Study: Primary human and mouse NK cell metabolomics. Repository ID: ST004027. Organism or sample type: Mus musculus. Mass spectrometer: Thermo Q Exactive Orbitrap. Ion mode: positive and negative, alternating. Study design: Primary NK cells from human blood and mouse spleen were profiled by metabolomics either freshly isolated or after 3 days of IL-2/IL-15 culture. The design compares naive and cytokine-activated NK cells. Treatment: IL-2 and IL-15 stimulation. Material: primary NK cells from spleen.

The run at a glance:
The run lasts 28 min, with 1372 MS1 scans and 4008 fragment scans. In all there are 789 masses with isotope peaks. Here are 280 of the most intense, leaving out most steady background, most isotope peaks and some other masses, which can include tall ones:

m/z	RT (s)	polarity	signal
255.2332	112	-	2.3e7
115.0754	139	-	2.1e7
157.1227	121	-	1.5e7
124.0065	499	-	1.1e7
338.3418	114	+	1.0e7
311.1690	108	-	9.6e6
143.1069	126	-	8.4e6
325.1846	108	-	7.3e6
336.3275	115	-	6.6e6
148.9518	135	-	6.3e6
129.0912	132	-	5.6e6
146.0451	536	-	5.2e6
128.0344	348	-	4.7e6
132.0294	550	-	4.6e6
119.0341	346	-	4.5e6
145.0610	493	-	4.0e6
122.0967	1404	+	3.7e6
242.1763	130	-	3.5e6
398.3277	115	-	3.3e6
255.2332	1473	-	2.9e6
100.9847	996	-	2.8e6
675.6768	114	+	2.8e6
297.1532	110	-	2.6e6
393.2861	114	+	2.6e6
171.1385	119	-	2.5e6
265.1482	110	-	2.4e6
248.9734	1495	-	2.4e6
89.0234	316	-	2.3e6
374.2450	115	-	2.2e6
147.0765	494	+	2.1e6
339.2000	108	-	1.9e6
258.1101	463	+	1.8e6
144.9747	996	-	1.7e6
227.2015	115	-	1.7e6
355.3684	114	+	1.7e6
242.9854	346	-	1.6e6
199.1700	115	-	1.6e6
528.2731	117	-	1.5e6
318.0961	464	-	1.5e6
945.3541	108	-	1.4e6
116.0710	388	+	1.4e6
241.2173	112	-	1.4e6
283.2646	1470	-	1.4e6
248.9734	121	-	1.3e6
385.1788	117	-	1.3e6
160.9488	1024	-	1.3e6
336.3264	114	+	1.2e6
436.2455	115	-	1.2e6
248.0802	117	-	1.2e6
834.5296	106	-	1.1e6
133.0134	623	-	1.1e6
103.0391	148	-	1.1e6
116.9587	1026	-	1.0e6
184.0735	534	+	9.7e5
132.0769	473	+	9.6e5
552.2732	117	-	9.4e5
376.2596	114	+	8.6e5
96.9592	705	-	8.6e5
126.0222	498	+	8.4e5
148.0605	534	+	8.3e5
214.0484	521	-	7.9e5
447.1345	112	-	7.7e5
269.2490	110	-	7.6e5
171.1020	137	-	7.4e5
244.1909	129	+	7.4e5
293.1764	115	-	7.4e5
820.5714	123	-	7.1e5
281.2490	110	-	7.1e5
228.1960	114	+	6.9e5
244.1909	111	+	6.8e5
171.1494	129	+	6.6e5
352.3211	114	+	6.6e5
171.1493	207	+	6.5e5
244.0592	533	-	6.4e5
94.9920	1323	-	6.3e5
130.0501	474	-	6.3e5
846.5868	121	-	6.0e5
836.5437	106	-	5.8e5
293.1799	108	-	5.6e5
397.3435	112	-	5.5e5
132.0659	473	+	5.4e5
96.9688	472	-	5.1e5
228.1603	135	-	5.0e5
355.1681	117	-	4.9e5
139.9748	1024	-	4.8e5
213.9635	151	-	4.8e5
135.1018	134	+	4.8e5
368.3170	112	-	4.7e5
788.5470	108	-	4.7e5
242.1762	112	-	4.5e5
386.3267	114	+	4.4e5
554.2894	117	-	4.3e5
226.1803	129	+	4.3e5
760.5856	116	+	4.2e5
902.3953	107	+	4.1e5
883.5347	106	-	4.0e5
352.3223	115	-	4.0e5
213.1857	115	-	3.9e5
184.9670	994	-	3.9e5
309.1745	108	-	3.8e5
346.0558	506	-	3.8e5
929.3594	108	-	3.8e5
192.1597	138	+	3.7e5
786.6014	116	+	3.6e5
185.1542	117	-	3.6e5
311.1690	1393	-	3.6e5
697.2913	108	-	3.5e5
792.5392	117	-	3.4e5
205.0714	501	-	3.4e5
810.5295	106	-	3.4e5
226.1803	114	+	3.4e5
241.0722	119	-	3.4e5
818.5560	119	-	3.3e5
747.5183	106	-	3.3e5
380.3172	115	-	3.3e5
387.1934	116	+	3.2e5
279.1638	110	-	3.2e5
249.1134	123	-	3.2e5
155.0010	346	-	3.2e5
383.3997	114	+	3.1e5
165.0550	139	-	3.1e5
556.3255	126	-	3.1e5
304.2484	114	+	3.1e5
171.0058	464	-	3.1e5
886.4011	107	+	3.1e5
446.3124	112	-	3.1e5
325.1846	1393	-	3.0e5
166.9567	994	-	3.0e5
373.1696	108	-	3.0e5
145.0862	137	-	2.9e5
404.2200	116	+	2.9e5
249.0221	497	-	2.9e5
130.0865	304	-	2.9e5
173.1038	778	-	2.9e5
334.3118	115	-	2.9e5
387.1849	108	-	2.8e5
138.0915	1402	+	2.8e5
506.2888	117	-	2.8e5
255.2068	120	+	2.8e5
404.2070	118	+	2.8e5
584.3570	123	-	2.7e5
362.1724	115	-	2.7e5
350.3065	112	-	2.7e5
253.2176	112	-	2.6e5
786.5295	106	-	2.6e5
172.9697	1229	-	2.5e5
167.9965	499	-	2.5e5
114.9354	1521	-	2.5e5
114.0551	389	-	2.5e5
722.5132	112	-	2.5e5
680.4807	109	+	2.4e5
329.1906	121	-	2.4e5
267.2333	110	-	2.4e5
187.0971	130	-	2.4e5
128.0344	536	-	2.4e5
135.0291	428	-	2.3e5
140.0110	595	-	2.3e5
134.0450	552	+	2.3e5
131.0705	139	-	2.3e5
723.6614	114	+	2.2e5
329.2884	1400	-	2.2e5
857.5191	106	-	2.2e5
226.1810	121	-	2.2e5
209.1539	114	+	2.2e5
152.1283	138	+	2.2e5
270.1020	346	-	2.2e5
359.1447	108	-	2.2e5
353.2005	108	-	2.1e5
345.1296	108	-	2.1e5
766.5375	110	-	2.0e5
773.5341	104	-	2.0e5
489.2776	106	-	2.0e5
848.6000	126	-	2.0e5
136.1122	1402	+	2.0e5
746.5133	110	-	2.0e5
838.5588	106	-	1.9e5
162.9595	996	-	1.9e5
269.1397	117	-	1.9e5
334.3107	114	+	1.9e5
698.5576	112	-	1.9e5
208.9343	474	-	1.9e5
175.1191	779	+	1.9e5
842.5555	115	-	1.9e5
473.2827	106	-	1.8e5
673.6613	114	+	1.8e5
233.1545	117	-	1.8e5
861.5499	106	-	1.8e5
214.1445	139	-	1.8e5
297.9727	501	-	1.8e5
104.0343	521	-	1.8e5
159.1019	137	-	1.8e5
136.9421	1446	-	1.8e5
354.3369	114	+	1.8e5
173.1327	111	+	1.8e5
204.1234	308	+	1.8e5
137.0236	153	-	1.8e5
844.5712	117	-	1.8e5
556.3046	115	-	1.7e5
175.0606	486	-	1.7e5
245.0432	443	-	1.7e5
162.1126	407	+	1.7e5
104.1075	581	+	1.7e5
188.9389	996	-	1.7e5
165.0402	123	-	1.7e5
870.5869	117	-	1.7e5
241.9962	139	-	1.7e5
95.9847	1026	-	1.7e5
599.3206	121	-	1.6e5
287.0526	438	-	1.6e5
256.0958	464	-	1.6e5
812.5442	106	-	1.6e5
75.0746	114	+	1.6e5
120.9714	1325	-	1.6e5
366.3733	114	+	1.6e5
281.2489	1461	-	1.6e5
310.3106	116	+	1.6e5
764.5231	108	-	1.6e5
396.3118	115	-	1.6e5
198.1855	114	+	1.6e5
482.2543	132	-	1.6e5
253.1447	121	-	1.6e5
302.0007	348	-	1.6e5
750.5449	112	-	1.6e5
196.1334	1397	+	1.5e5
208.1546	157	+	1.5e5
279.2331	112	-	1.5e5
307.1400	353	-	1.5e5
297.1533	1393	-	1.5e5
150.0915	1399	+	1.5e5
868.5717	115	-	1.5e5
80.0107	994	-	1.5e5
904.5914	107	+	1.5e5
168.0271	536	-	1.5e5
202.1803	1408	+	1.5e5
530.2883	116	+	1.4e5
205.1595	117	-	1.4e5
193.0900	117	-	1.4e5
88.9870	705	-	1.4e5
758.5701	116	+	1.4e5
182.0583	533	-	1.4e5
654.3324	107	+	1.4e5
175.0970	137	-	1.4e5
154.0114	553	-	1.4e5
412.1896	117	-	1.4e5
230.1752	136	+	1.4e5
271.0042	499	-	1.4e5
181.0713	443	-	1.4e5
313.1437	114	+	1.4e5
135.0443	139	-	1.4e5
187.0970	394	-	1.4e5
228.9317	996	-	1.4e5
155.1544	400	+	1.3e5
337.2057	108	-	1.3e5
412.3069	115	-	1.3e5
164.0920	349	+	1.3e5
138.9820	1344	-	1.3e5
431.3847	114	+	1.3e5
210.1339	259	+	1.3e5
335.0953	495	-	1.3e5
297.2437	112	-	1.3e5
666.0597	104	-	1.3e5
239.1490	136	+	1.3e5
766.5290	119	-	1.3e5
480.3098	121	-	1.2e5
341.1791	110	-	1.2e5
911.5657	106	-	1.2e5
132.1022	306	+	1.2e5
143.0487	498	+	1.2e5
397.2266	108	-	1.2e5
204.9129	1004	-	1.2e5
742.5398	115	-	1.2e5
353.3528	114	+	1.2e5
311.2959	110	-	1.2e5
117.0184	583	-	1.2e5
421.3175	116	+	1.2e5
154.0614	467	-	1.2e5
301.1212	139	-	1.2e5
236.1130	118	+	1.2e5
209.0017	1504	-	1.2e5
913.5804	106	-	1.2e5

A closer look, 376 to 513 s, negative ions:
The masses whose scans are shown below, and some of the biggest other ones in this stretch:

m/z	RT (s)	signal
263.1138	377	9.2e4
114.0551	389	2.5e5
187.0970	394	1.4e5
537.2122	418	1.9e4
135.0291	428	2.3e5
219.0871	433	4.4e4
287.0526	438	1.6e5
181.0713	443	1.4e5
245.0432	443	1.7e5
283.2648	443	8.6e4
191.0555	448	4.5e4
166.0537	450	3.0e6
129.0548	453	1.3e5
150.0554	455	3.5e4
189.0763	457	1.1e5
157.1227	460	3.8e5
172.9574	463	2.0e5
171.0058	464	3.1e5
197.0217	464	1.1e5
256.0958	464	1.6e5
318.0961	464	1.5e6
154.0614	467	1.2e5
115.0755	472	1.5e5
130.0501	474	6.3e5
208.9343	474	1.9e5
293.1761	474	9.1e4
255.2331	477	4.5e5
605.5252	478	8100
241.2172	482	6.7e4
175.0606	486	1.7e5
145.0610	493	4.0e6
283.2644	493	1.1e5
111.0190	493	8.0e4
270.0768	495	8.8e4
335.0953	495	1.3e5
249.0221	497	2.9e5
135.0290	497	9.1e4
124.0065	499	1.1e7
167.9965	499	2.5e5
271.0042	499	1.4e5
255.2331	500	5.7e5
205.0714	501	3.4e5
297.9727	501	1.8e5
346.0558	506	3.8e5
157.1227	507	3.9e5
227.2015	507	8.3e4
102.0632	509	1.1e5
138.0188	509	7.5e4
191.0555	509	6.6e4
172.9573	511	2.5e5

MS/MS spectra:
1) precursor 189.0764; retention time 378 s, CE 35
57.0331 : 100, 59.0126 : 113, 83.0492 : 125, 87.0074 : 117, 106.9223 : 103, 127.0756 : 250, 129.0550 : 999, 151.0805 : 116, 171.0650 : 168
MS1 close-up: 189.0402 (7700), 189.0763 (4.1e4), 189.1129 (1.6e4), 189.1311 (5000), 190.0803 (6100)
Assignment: Ion formula C8H13O5-; adduct and structure open.
Fragment ions: 129.0550 C6H9O3- (loss of C2H4O2); 127.0756 C7H11O2- (loss of CH2O3); 87.0074 C3H3O3-; 83.0492 C5H7O-; 59.0126 C2H3O2-; 57.0331 C3H5O-

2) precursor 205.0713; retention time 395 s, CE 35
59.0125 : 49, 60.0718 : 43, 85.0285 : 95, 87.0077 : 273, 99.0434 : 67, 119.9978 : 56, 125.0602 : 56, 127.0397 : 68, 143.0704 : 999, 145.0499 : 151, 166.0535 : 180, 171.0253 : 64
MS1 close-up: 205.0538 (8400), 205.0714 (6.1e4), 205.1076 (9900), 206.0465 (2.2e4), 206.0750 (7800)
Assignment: Ion formula C8H13O6-; adduct and structure open.
Fragment ions: 145.0499 C6H9O4- (loss of C2H4O2); 143.0704 C7H11O3- (loss of CH2O3); 127.0397 C6H7O3- (loss of C2H6O3); 125.0602 C7H9O2- (loss of CH4O4); 87.0077 C3H3O3-; 85.0285 C4H5O2-; 59.0125 C2H3O2-

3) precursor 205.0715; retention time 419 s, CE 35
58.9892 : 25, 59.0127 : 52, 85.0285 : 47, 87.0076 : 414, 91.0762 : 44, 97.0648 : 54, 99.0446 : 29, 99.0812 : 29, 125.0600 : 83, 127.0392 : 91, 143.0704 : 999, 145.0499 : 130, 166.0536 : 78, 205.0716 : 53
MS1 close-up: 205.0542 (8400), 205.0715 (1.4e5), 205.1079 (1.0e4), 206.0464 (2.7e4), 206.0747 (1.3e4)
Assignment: Ion formula C8H13O6-; adduct and structure open.
Fragment ions: 205.0716 C8H13O6- (precursor); 145.0499 C6H9O4- (loss of C2H4O2); 143.0704 C7H11O3- (loss of CH2O3); 127.0392 C6H7O3- (loss of C2H6O3); 125.0600 C7H9O2- (loss of CH4O4); 97.0648 C6H9O-; 91.0762 C4H11O2-; 87.0076 C3H3O3-; 85.0285 C4H5O2-; 59.0127 C2H3O2-

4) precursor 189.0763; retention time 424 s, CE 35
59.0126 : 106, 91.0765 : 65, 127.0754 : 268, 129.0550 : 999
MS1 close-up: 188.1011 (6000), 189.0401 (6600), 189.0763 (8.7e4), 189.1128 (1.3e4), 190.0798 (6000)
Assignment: Ion formula C8H13O5-; adduct and structure open.
Fragment ions: 129.0550 C6H9O3- (loss of C2H4O2); 127.0754 C7H11O2- (loss of CH2O3); 91.0765 C4H11O2- (loss of C4H2O3); 59.0126 C2H3O2-

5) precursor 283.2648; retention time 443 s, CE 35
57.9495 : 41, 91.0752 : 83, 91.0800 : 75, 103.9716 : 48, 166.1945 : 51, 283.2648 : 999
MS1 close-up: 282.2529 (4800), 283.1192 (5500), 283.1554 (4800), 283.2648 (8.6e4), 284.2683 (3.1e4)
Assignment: Tentative composition C18H35O2-.

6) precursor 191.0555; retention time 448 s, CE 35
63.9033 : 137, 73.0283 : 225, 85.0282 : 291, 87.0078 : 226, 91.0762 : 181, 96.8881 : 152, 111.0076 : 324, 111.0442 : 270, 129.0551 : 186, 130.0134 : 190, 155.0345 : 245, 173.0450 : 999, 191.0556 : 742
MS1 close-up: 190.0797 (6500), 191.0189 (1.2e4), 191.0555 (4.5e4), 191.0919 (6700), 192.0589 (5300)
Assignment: Tentative composition C7H11O6-.
Fragment ions: 191.0556 C7H11O6- (precursor); 173.0450 C7H9O5- (loss of H2O); 155.0345 C7H7O4- (loss of 2 H2O); 129.0551 C6H9O3- (loss of CH2O3); 111.0442 C6H7O2- (loss of CH4O4); 111.0076 C5H3O3-; 91.0762 C4H11O2- (loss of C3O4); 87.0078 C3H3O3-; 85.0282 C4H5O2-; 73.0283 C3H5O2-

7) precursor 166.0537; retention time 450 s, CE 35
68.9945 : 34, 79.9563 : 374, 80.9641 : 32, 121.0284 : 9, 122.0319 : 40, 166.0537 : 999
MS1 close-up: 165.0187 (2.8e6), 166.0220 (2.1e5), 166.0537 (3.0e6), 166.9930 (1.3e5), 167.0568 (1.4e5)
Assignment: Likely inorganic or metal-containing ion. This scan alone may not settle the call.

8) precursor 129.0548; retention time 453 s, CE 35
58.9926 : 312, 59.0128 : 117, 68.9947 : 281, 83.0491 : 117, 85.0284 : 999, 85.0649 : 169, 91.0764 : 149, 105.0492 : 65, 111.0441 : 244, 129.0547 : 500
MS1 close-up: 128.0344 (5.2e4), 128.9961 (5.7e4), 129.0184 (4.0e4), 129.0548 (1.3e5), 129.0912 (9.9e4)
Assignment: Tentative composition C6H9O3-. The spectrum may be mixed.
Fragment ions: 129.0547 C6H9O3- (precursor); 111.0441 C6H7O2- (loss of H2O); 85.0649 C5H9O- (loss of CO2); 85.0284 C4H5O2- (loss of C2H4O); 83.0491 C5H7O- (loss of CH2O2); 59.0128 C2H3O2- (loss of C4H6O)

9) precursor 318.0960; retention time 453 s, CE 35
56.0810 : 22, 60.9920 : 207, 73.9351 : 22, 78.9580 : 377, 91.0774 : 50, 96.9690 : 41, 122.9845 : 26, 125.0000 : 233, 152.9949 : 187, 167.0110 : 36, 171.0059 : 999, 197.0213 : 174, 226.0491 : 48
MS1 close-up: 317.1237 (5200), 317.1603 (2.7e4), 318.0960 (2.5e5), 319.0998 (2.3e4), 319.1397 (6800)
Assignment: Tentative formulas, best first: C9H21NO9P- 0.66. Under C9H21NO9P-: fragment formulas: 226.0491 C6H13NO6P-, 197.0213 C5H10O6P-, 171.0059 C3H8O6P-, 152.9949 C3H6O5P-, 125.0000 C2H6O4P-, 96.9690 H2O4P-, 91.0774 C4H11O2-, 78.9580 O3P-, 60.9920 CHO3-. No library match.

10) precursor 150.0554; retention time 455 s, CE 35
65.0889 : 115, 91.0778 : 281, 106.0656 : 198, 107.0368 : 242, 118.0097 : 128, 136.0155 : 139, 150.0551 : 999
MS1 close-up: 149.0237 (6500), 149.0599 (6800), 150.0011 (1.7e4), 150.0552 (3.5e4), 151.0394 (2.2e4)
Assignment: C8H8NO2-; most likely C8H9NO2 as [M-H]-. No structure assigned.

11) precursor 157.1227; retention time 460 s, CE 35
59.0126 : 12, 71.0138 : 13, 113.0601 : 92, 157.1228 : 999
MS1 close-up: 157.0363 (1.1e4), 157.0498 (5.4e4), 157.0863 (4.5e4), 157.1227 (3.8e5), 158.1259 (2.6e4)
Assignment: Tentative composition C9H17O2-.
Fragment ions: 157.1228 C9H17O2- (precursor); 113.0601 C6H9O2- (loss of C3H8); 71.0138 C3H3O2- (loss of C6H14); 59.0126 C2H3O2- (loss of C7H14)

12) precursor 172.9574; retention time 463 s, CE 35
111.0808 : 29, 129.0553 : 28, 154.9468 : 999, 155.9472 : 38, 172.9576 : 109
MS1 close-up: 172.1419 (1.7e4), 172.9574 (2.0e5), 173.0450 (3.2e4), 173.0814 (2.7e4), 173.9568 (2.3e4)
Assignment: Mass differences fit H2O to 154.9468. Tentative formulas, best first: C7H3Cl2O- 0.75. If right, neutral C7H4Cl2O, [M-H]-. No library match.

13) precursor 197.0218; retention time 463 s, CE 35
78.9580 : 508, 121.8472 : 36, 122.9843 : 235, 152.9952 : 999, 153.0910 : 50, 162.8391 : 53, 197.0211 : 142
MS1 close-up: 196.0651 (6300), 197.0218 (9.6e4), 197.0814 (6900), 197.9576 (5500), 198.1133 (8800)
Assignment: Ion formula C5H10O6P-; adduct and structure open.
Fragment ions: 197.0211 C5H10O6P- (precursor); 152.9952 C3H6O5P- (loss of C2H4O); 122.9843 C2H4O4P- (loss of C3H6O2); 78.9580 O3P-

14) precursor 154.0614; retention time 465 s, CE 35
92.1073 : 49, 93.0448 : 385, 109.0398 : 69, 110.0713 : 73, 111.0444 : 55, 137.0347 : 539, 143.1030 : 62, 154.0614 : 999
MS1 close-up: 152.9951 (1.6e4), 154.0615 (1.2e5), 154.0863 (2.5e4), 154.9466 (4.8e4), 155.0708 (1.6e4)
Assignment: Likely histidine, NC(Cc1c[nH]cn1)C(=O)O (C6H9N3O2, [M-H]-).
Fragment ions: 154.0614 C6H8N3O2- (precursor); 137.0347 C6H5N2O2- (loss of NH3); 110.0713 C5H8N3- (loss of CO2); 109.0398 C5H5N2O- (loss of CH3NO); 93.0448 C5H5N2- (loss of CH3NO2)
Structure candidates for C6H9N3O2 [M-H]-, most likely first: histidine, NC(Cc1c[nH]cn1)C(=O)O, p=0.74; NC(Cc1cn2n1C2)C(=O)O, p=0.10; other, p=0.16

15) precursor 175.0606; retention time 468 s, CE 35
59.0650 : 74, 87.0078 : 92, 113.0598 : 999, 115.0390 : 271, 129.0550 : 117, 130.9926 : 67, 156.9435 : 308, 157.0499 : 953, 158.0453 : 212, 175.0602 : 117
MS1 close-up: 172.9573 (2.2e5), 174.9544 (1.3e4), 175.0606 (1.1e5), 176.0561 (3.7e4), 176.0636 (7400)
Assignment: Ion formula C7H11O5-; adduct and structure open.
Fragment ions: 175.0602 C7H11O5- (precursor); 157.0499 C7H9O4- (loss of H2O); 129.0550 C6H9O3- (loss of CH2O2); 115.0390 C5H7O3- (loss of C2H4O2); 113.0598 C6H9O2- (loss of CH2O3); 87.0078 C3H3O3- (loss of C4H8O2)

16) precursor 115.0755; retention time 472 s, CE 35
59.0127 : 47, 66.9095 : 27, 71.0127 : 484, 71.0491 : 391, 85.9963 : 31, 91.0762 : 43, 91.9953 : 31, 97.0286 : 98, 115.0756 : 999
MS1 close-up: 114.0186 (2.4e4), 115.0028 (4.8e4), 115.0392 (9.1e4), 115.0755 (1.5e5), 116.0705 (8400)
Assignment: Tentative composition C6H11O2-. This scan alone may not settle the call. The spectrum may be mixed.
Fragment ions: 115.0756 C6H11O2- (precursor); 71.0491 C4H7O- (loss of C2H4O); 71.0127 C3H3O2- (loss of C3H8); 59.0127 C2H3O2- (loss of C4H8)
Structure candidates for C6H12O2 [M-H]-, most likely first: 4-Methylvaleric acid, CC(C)CCC(=O)O, p=0.23; 2-ethylbutyric acid, CCC(CC)C(=O)O, p=0.12; hexanoate, CCCCCC(=O)O, p=0.08; 2-Methylvaleric Acid, CCCC(C)C(=O)O, p=0.03; other, p=0.54

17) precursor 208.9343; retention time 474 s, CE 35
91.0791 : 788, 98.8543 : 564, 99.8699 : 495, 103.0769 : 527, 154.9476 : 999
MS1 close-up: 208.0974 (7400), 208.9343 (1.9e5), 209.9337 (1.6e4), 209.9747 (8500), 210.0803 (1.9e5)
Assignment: Tentative composition C7H4Cl3O-. Much of the strong signal is not assigned to this ion.

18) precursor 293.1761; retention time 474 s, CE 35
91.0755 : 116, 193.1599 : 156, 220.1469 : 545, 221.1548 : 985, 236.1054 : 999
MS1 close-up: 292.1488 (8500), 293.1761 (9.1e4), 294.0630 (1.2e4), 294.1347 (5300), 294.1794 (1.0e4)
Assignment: C17H25O4-; most likely C17H26O4 as [M-H]-. No structure assigned.
Fragment ions: 221.1548 C14H21O2- (loss of C3H4O2); 193.1599 C13H21O-; 91.0755 C4H11O2-
Structure candidates for C17H26O4 [M-H]-, most likely first: CC(C)(C)C1=CC(O)(CCC(=O)O)C=C(C(C)(C)C)C1=O, p=0.18; CCOC(=O)C1=CC(O)(C(C)(C)C)C(=O)C(C(C)(C)C)=C1, p=0.04; (3,5-ditert-butyl-4-hydroxyphenyl) 3-hydroxypropanoate, CC(C)(C)c1cc(OC(=O)CCO)cc(C(C)(C)C)c1O, p=0.04; other, p=0.74

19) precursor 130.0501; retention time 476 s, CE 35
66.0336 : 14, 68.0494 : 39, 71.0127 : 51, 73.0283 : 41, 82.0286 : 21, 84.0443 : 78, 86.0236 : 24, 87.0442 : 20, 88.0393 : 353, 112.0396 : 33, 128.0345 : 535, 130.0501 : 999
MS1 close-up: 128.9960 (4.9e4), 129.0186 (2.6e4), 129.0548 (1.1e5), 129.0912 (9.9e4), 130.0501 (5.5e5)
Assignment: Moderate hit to 4-hydroxyproline, O=C(O)C1CC(O)CN1; C5H9NO3 as [M-H]-. The formula is firmer than the structure.
Fragment ions: 130.0501 C5H8NO3- (precursor); 112.0396 C5H6NO2- (loss of H2O); 86.0236 C3H4NO2- (loss of C2H4O); 84.0443 C4H6NO- (loss of CH2O2); 82.0286 C4H4NO- (loss of CH4O2); 73.0283 C3H5O2- (loss of C2H3NO); 71.0127 C3H3O2- (loss of C2H5NO); 68.0494 C4H6N- (loss of CH2O3); 66.0336 C4H4N- (loss of CH2O2 + H2O)

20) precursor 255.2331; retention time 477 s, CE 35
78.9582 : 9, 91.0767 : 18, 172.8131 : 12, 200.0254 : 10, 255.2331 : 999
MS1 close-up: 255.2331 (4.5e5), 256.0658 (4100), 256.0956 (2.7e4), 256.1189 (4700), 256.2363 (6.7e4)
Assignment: Tentative composition C16H31O2-.

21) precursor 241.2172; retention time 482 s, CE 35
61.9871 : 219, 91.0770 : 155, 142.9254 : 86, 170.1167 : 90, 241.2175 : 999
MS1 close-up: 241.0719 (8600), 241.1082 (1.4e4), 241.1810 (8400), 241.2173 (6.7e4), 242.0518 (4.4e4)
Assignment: Tentative composition C15H29O2-.

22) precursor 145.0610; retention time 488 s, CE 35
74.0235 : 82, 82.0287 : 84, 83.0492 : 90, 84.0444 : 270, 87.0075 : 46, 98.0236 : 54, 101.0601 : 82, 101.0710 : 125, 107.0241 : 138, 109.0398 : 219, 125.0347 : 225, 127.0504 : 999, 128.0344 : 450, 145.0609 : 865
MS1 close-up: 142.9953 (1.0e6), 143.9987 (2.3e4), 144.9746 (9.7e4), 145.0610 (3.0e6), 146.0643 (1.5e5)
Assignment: Level 2: Glutamine | C5H10N2O3 | [M-H]- | C(N)(CCC(N)=O)C(=O)O The isomer Ala-gly (CC(N)C(=O)NCC(=O)O) fits about as well.
Fragment ions: 145.0609 C5H9N2O3- (precursor); 128.0344 C5H6NO3- (loss of NH3); 127.0504 C5H7N2O2- (loss of H2O); 109.0398 C5H5N2O- (loss of 2 H2O); 101.0710 C4H9N2O- (loss of CO2); 98.0236 C4H4NO2- (loss of CH5NO); 84.0444 C4H6NO- (loss of CH3NO2); 82.0287 C4H4NO- (loss of CH5NO2); 74.0235 C2H4NO2- (loss of C3H5NO)

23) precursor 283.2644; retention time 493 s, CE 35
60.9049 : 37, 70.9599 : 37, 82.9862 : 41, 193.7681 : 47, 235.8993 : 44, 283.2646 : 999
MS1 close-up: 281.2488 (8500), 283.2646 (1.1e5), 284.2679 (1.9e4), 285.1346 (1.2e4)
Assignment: Tentative composition C18H35O2-.

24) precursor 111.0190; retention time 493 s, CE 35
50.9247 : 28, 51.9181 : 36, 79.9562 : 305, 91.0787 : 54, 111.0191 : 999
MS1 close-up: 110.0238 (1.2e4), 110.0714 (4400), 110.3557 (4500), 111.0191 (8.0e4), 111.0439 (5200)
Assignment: Likely inorganic or metal-containing ion.

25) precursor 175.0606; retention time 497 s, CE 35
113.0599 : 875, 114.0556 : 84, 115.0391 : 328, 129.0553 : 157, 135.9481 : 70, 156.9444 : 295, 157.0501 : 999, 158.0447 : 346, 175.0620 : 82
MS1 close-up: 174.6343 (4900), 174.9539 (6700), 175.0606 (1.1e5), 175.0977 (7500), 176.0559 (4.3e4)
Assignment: Ion formula C7H11O5-; adduct and structure open.
Fragment ions: 175.0620 C7H11O5- (precursor); 157.0501 C7H9O4- (loss of H2O); 129.0553 C6H9O3- (loss of CH2O2); 115.0391 C5H7O3- (loss of C2H4O2); 113.0599 C6H9O2- (loss of CH2O3)

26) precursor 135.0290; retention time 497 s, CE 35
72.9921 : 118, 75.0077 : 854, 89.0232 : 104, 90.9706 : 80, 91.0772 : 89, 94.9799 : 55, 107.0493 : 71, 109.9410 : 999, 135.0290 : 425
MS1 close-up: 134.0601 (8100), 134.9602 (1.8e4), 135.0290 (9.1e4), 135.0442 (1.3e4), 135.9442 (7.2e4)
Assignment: Tentative composition C4H7O5-. This spectrum alone may not be enough to confirm it.
Fragment ions: 135.0290 C4H7O5- (precursor); 89.0232 C3H5O3- (loss of CH2O2); 75.0077 C2H3O3- (loss of C2H4O2); 72.9921 C2HO3- (loss of C2H6O2)

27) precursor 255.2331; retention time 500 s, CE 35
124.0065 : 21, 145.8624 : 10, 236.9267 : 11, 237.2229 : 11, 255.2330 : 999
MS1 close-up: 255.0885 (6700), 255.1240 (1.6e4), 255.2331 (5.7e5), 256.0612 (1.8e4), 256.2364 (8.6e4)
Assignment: Tentative composition C16H31O2-.

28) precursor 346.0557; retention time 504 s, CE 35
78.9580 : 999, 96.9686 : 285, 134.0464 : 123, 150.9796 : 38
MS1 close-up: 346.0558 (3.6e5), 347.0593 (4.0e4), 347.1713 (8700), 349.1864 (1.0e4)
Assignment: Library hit: adenosine 5'-monophosphate; C10H14N5O7P; [M-H]-; Nc1ncnc2c1ncn2C1OC(COP(=O)(O)O)C(O)C1O. Could also be 2'-Deoxyguanosine 5'-monophosphate (Nc1nc(=O)c2ncn(C3CC(O)C(COP(=O)(O)O)O3)c2[nH]1).
Fragment ions: 96.9686 H2O4P-; 78.9580 O3P-

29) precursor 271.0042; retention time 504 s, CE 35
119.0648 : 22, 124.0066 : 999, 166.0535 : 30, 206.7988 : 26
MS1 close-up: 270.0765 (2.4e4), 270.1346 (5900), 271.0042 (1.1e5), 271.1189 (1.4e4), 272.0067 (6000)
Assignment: Tentative composition C4H12N2NaO6S2-. Another ion of the same compound would help confirm this.
Fragment ions: 124.0066 C2H6NO3S-

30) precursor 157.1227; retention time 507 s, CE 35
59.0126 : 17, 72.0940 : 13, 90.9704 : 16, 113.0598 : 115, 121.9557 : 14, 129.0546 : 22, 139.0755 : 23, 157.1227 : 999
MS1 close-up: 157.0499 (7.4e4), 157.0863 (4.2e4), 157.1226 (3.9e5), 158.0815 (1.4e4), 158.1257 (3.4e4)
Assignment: Tentative formulas, best first: C9H17O2- 0.63. If right, neutral C9H18O2, [M-H]-. Under C9H17O2-: assigned ions: 113.0598 C6H9O2-, 59.0126 C2H3O2-. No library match.

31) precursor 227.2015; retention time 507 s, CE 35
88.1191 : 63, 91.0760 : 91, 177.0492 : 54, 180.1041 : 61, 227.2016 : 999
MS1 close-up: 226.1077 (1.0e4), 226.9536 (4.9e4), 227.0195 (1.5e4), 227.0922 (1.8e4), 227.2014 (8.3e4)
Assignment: Tentative composition C14H27O2-. The spectrum may be mixed.

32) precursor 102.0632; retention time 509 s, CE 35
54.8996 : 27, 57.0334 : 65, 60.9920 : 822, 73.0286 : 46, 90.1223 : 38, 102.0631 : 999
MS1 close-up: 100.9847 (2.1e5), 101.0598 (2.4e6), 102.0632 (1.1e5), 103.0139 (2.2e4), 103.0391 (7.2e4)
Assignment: No confident formula. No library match.

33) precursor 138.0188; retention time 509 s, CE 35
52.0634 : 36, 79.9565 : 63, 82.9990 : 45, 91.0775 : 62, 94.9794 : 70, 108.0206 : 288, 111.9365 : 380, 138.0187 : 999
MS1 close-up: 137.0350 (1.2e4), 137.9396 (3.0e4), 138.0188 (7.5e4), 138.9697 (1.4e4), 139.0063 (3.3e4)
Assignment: Likely inorganic or metal-containing ion.

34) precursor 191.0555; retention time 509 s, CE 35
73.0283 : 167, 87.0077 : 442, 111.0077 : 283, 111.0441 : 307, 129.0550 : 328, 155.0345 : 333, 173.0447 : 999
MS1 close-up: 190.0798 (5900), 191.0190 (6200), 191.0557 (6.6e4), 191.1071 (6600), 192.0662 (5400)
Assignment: Tentative composition C7H11O6-.
Fragment ions: 173.0447 C7H9O5- (loss of H2O); 155.0345 C7H7O4- (loss of 2 H2O); 129.0550 C6H9O3- (loss of CH2O3); 111.0441 C6H7O2- (loss of CH4O4); 111.0077 C5H3O3-; 87.0077 C3H3O3-; 73.0283 C3H5O2-

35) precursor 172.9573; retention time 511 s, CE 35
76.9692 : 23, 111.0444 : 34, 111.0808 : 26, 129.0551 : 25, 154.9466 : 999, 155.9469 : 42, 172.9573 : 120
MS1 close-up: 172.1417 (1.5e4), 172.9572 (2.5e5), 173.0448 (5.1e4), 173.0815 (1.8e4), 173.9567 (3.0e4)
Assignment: Mass differences fit H2O to 154.9466. Tentative formulas, best first: C7H3Cl2O- 0.83. If right, neutral C7H4Cl2O, [M-H]-. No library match.

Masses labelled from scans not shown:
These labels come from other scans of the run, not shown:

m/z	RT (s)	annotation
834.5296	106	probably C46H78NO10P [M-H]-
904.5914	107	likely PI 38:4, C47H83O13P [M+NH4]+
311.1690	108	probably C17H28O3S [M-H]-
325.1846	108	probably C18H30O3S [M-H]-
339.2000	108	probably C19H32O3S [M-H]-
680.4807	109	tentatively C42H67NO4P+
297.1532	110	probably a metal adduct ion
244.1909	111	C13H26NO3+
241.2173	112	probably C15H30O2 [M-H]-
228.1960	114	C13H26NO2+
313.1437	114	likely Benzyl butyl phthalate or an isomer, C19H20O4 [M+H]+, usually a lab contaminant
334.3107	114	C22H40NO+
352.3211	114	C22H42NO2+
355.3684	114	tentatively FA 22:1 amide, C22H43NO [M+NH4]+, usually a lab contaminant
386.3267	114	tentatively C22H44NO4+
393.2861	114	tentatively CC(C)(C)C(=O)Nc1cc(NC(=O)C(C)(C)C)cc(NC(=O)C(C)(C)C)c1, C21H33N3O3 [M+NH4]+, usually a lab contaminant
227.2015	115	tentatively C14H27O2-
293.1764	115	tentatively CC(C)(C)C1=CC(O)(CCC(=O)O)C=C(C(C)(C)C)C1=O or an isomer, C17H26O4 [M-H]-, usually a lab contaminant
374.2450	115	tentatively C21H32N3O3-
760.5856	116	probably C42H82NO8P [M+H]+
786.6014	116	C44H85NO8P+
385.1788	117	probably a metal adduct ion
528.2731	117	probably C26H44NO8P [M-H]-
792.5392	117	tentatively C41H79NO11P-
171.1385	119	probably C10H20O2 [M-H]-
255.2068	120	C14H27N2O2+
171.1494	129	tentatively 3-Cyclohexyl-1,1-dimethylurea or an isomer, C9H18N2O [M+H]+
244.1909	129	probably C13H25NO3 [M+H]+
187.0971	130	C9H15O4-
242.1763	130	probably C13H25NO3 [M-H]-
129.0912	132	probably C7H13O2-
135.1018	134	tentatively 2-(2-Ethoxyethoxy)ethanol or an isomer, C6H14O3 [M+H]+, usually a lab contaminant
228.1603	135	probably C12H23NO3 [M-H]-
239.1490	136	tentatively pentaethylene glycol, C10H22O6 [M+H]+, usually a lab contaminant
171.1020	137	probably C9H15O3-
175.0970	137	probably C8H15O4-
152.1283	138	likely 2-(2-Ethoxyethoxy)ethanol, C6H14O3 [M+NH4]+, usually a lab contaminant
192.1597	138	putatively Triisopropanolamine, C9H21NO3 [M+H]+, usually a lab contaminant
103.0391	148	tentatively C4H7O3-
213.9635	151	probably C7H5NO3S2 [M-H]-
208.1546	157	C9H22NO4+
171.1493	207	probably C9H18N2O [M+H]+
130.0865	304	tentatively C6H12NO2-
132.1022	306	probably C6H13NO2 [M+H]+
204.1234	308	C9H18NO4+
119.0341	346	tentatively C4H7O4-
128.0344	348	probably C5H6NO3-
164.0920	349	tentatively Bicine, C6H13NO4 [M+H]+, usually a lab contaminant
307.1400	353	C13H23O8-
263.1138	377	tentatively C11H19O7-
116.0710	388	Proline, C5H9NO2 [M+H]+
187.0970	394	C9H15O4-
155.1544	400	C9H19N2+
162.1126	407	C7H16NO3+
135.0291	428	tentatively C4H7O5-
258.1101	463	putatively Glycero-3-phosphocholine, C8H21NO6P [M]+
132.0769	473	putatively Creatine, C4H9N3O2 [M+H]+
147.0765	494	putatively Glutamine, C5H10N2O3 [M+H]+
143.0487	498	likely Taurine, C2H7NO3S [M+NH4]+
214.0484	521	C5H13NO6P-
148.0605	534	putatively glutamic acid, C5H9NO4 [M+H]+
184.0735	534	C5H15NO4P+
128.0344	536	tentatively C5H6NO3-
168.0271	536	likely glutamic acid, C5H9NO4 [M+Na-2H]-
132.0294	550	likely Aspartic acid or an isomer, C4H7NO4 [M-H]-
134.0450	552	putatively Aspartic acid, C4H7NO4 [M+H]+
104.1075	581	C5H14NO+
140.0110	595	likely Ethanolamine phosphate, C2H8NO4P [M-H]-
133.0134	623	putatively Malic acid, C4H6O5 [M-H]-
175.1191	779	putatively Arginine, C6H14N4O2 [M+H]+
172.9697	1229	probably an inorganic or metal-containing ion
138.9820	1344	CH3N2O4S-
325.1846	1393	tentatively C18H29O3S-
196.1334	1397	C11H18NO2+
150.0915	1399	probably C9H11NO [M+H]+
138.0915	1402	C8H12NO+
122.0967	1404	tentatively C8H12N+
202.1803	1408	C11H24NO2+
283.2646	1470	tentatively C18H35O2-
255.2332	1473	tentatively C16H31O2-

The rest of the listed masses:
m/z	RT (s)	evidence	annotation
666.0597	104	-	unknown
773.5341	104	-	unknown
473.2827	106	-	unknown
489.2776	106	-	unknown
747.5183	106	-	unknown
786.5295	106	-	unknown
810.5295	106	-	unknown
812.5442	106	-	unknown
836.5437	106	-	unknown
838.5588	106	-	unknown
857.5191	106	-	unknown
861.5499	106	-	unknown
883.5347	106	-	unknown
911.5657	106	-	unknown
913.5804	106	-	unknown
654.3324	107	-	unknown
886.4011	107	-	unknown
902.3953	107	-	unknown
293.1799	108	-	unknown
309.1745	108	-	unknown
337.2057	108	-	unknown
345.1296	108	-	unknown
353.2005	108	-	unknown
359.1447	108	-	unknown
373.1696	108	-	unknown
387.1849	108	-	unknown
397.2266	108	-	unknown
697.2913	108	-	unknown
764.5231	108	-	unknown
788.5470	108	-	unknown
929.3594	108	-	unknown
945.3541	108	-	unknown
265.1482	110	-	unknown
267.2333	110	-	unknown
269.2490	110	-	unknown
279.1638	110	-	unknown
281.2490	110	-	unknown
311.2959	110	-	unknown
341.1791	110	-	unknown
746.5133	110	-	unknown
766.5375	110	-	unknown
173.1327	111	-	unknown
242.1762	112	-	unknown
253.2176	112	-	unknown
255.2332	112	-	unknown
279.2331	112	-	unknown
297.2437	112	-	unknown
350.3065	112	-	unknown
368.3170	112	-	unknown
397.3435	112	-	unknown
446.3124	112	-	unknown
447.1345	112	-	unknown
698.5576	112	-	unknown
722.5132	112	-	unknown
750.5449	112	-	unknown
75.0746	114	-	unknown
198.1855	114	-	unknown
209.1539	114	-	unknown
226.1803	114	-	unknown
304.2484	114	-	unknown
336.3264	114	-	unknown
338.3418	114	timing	probably [M+H]+ of the molecule that gives 355.3684 (tentatively FA 22:1 amide), usually a lab contaminant
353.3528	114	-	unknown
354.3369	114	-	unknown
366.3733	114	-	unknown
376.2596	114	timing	probably [M+H]+ of the molecule that gives 393.2861 (C21H33N3O3), usually a lab contaminant
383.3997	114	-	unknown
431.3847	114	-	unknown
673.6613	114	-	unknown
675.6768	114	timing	probably [2M+H]+ of the molecule that gives 355.3684 (tentatively FA 22:1 amide), usually a lab contaminant
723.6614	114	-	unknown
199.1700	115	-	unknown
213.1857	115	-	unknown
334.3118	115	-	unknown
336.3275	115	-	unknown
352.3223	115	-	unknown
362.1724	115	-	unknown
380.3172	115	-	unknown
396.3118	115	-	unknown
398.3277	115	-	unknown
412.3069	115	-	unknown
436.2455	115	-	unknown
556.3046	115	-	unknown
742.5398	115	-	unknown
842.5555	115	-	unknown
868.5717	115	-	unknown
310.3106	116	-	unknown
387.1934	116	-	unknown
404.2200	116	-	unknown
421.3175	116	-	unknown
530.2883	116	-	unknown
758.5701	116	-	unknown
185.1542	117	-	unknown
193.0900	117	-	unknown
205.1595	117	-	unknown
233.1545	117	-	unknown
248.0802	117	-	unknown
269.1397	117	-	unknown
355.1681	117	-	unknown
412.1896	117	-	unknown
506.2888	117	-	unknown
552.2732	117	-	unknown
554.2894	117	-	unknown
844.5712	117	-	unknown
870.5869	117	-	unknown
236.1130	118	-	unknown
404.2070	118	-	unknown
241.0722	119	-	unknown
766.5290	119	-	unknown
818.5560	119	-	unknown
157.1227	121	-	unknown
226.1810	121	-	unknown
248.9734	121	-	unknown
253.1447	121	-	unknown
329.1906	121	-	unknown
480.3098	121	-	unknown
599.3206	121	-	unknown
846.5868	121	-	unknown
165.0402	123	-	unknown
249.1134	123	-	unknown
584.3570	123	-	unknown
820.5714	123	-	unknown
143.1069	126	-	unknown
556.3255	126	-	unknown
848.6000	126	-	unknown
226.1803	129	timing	probably [M+H-H2O]+ of the molecule that gives 244.1909 (C13H25NO3)
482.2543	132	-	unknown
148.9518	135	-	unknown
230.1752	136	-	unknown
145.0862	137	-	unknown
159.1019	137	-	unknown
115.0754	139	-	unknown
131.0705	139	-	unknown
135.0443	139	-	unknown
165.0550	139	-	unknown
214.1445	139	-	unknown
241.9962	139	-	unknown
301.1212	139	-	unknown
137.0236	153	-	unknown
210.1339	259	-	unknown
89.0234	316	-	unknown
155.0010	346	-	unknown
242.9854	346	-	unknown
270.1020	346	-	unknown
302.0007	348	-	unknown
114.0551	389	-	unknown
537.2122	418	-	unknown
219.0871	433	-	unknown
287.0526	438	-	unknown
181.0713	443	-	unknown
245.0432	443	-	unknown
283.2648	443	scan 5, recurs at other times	tentatively C18H35O2- (perhaps background, or a peak's tail)
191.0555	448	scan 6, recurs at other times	tentatively C7H11O6- (perhaps background, or a peak's tail)
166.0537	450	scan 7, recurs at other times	probably an inorganic or metal-containing ion (perhaps background, or a peak's tail)
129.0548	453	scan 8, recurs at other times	tentatively C6H9O3- (the spectrum may be mixed) (perhaps background, or a peak's tail)
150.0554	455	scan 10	probably C8H9NO2 [M-H]-
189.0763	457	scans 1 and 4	C8H13O5-
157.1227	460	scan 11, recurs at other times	tentatively C9H17O2- (perhaps background, or a peak's tail)
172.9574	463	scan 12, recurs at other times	unknown (perhaps background, or a peak's tail)
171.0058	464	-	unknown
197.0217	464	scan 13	C5H10O6P-
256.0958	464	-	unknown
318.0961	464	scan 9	unknown
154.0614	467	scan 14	likely histidine, C6H9N3O2 [M-H]-
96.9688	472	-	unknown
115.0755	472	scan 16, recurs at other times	tentatively C6H11O2- (the spectrum may be mixed) (perhaps background, or a peak's tail)
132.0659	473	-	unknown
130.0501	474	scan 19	tentatively 4-hydroxyproline or an isomer, C5H9NO3 [M-H]-
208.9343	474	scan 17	tentatively C7H4Cl3O- (the spectrum may be mixed)
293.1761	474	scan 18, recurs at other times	probably C17H26O4 [M-H]- (perhaps background, or a peak's tail)
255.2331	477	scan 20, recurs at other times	tentatively C16H31O2- (perhaps background, or a peak's tail)
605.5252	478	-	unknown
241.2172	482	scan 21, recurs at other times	tentatively C15H29O2- (perhaps background, or a peak's tail)
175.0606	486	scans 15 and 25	C7H11O5-
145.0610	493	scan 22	putatively Glutamine or an isomer, C5H10N2O3 [M-H]-
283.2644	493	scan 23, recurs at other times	tentatively C18H35O2- (perhaps background, or a peak's tail)
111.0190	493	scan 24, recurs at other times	probably an inorganic or metal-containing ion (perhaps background, or a peak's tail)
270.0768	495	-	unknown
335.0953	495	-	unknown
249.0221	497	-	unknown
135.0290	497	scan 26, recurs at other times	tentatively C4H7O5- (perhaps background, or a peak's tail)
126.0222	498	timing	probably [M+H]+ of the molecule that gives 143.0487 (likely Taurine)
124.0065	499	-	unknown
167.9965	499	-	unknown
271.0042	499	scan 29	tentatively C4H12N2NaO6S2-
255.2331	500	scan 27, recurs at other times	tentatively C16H31O2- (perhaps background, or a peak's tail)
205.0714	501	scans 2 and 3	C8H13O6-
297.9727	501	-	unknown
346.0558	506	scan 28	putatively adenosine 5'-monophosphate or an isomer, C10H14N5O7P [M-H]-
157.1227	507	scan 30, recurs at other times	unknown (perhaps background, or a peak's tail)
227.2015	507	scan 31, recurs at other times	tentatively C14H27O2- (the spectrum may be mixed) (perhaps background, or a peak's tail)
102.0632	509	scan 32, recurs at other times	unknown (perhaps background, or a peak's tail)
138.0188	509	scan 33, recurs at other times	probably an inorganic or metal-containing ion (perhaps background, or a peak's tail)
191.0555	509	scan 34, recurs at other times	tentatively C7H11O6- (perhaps background, or a peak's tail)
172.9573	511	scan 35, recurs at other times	unknown (perhaps background, or a peak's tail)
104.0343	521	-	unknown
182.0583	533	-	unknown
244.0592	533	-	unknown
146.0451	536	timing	probably [M-H]- of the molecule that gives 168.0271 (likely glutamic acid)
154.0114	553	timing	probably [M+Na-2H]- of the molecule that gives 132.0294 (likely Aspartic acid or an isomer)
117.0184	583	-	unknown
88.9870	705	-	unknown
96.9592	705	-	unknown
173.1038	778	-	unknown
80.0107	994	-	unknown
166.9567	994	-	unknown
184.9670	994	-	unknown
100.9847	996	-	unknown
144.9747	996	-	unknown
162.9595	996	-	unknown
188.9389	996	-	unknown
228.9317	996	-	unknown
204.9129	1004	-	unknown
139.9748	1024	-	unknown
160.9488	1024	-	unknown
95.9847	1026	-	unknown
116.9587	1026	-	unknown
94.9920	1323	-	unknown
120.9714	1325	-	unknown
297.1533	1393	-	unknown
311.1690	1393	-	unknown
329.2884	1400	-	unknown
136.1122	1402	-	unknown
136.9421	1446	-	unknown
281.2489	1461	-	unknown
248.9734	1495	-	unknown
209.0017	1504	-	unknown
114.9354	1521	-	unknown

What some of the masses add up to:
- At 114 s, 2 masses probably come from one molecule, tentatively CC(C)(C)C(=O)Nc1cc(NC(=O)C(C)(C)C)cc(NC(=O)C(C)(C)C)c1 (C21H33N3O3), usually a lab contaminant: 393.2861 [M+NH4]+ and 376.2596 [M+H]+.
- At 114 s, 3 masses probably come from one molecule, tentatively FA 22:1 amide (C22H43NO), usually a lab contaminant: 355.3684 [M+NH4]+, 338.3418 [M+H]+ and 675.6768 [2M+H]+.
- At 129 s, 2 masses probably come from one molecule, C13H25NO3: 244.1909 [M+H]+ and 226.1803 [M+H-H2O]+.
- At 498 s, 2 masses probably come from one molecule, likely Taurine (C2H7NO3S): 143.0487 [M+NH4]+ and 126.0222 [M+H]+.
- At 536 s, 2 masses probably come from one molecule, likely glutamic acid (C5H9NO4): 168.0271 [M+Na-2H]- and 146.0451 [M-H]-.
- At 550 s, 2 masses probably come from one molecule, likely Aspartic acid or an isomer (C4H7NO4): 132.0294 [M-H]- and 154.0114 [M+Na-2H]-.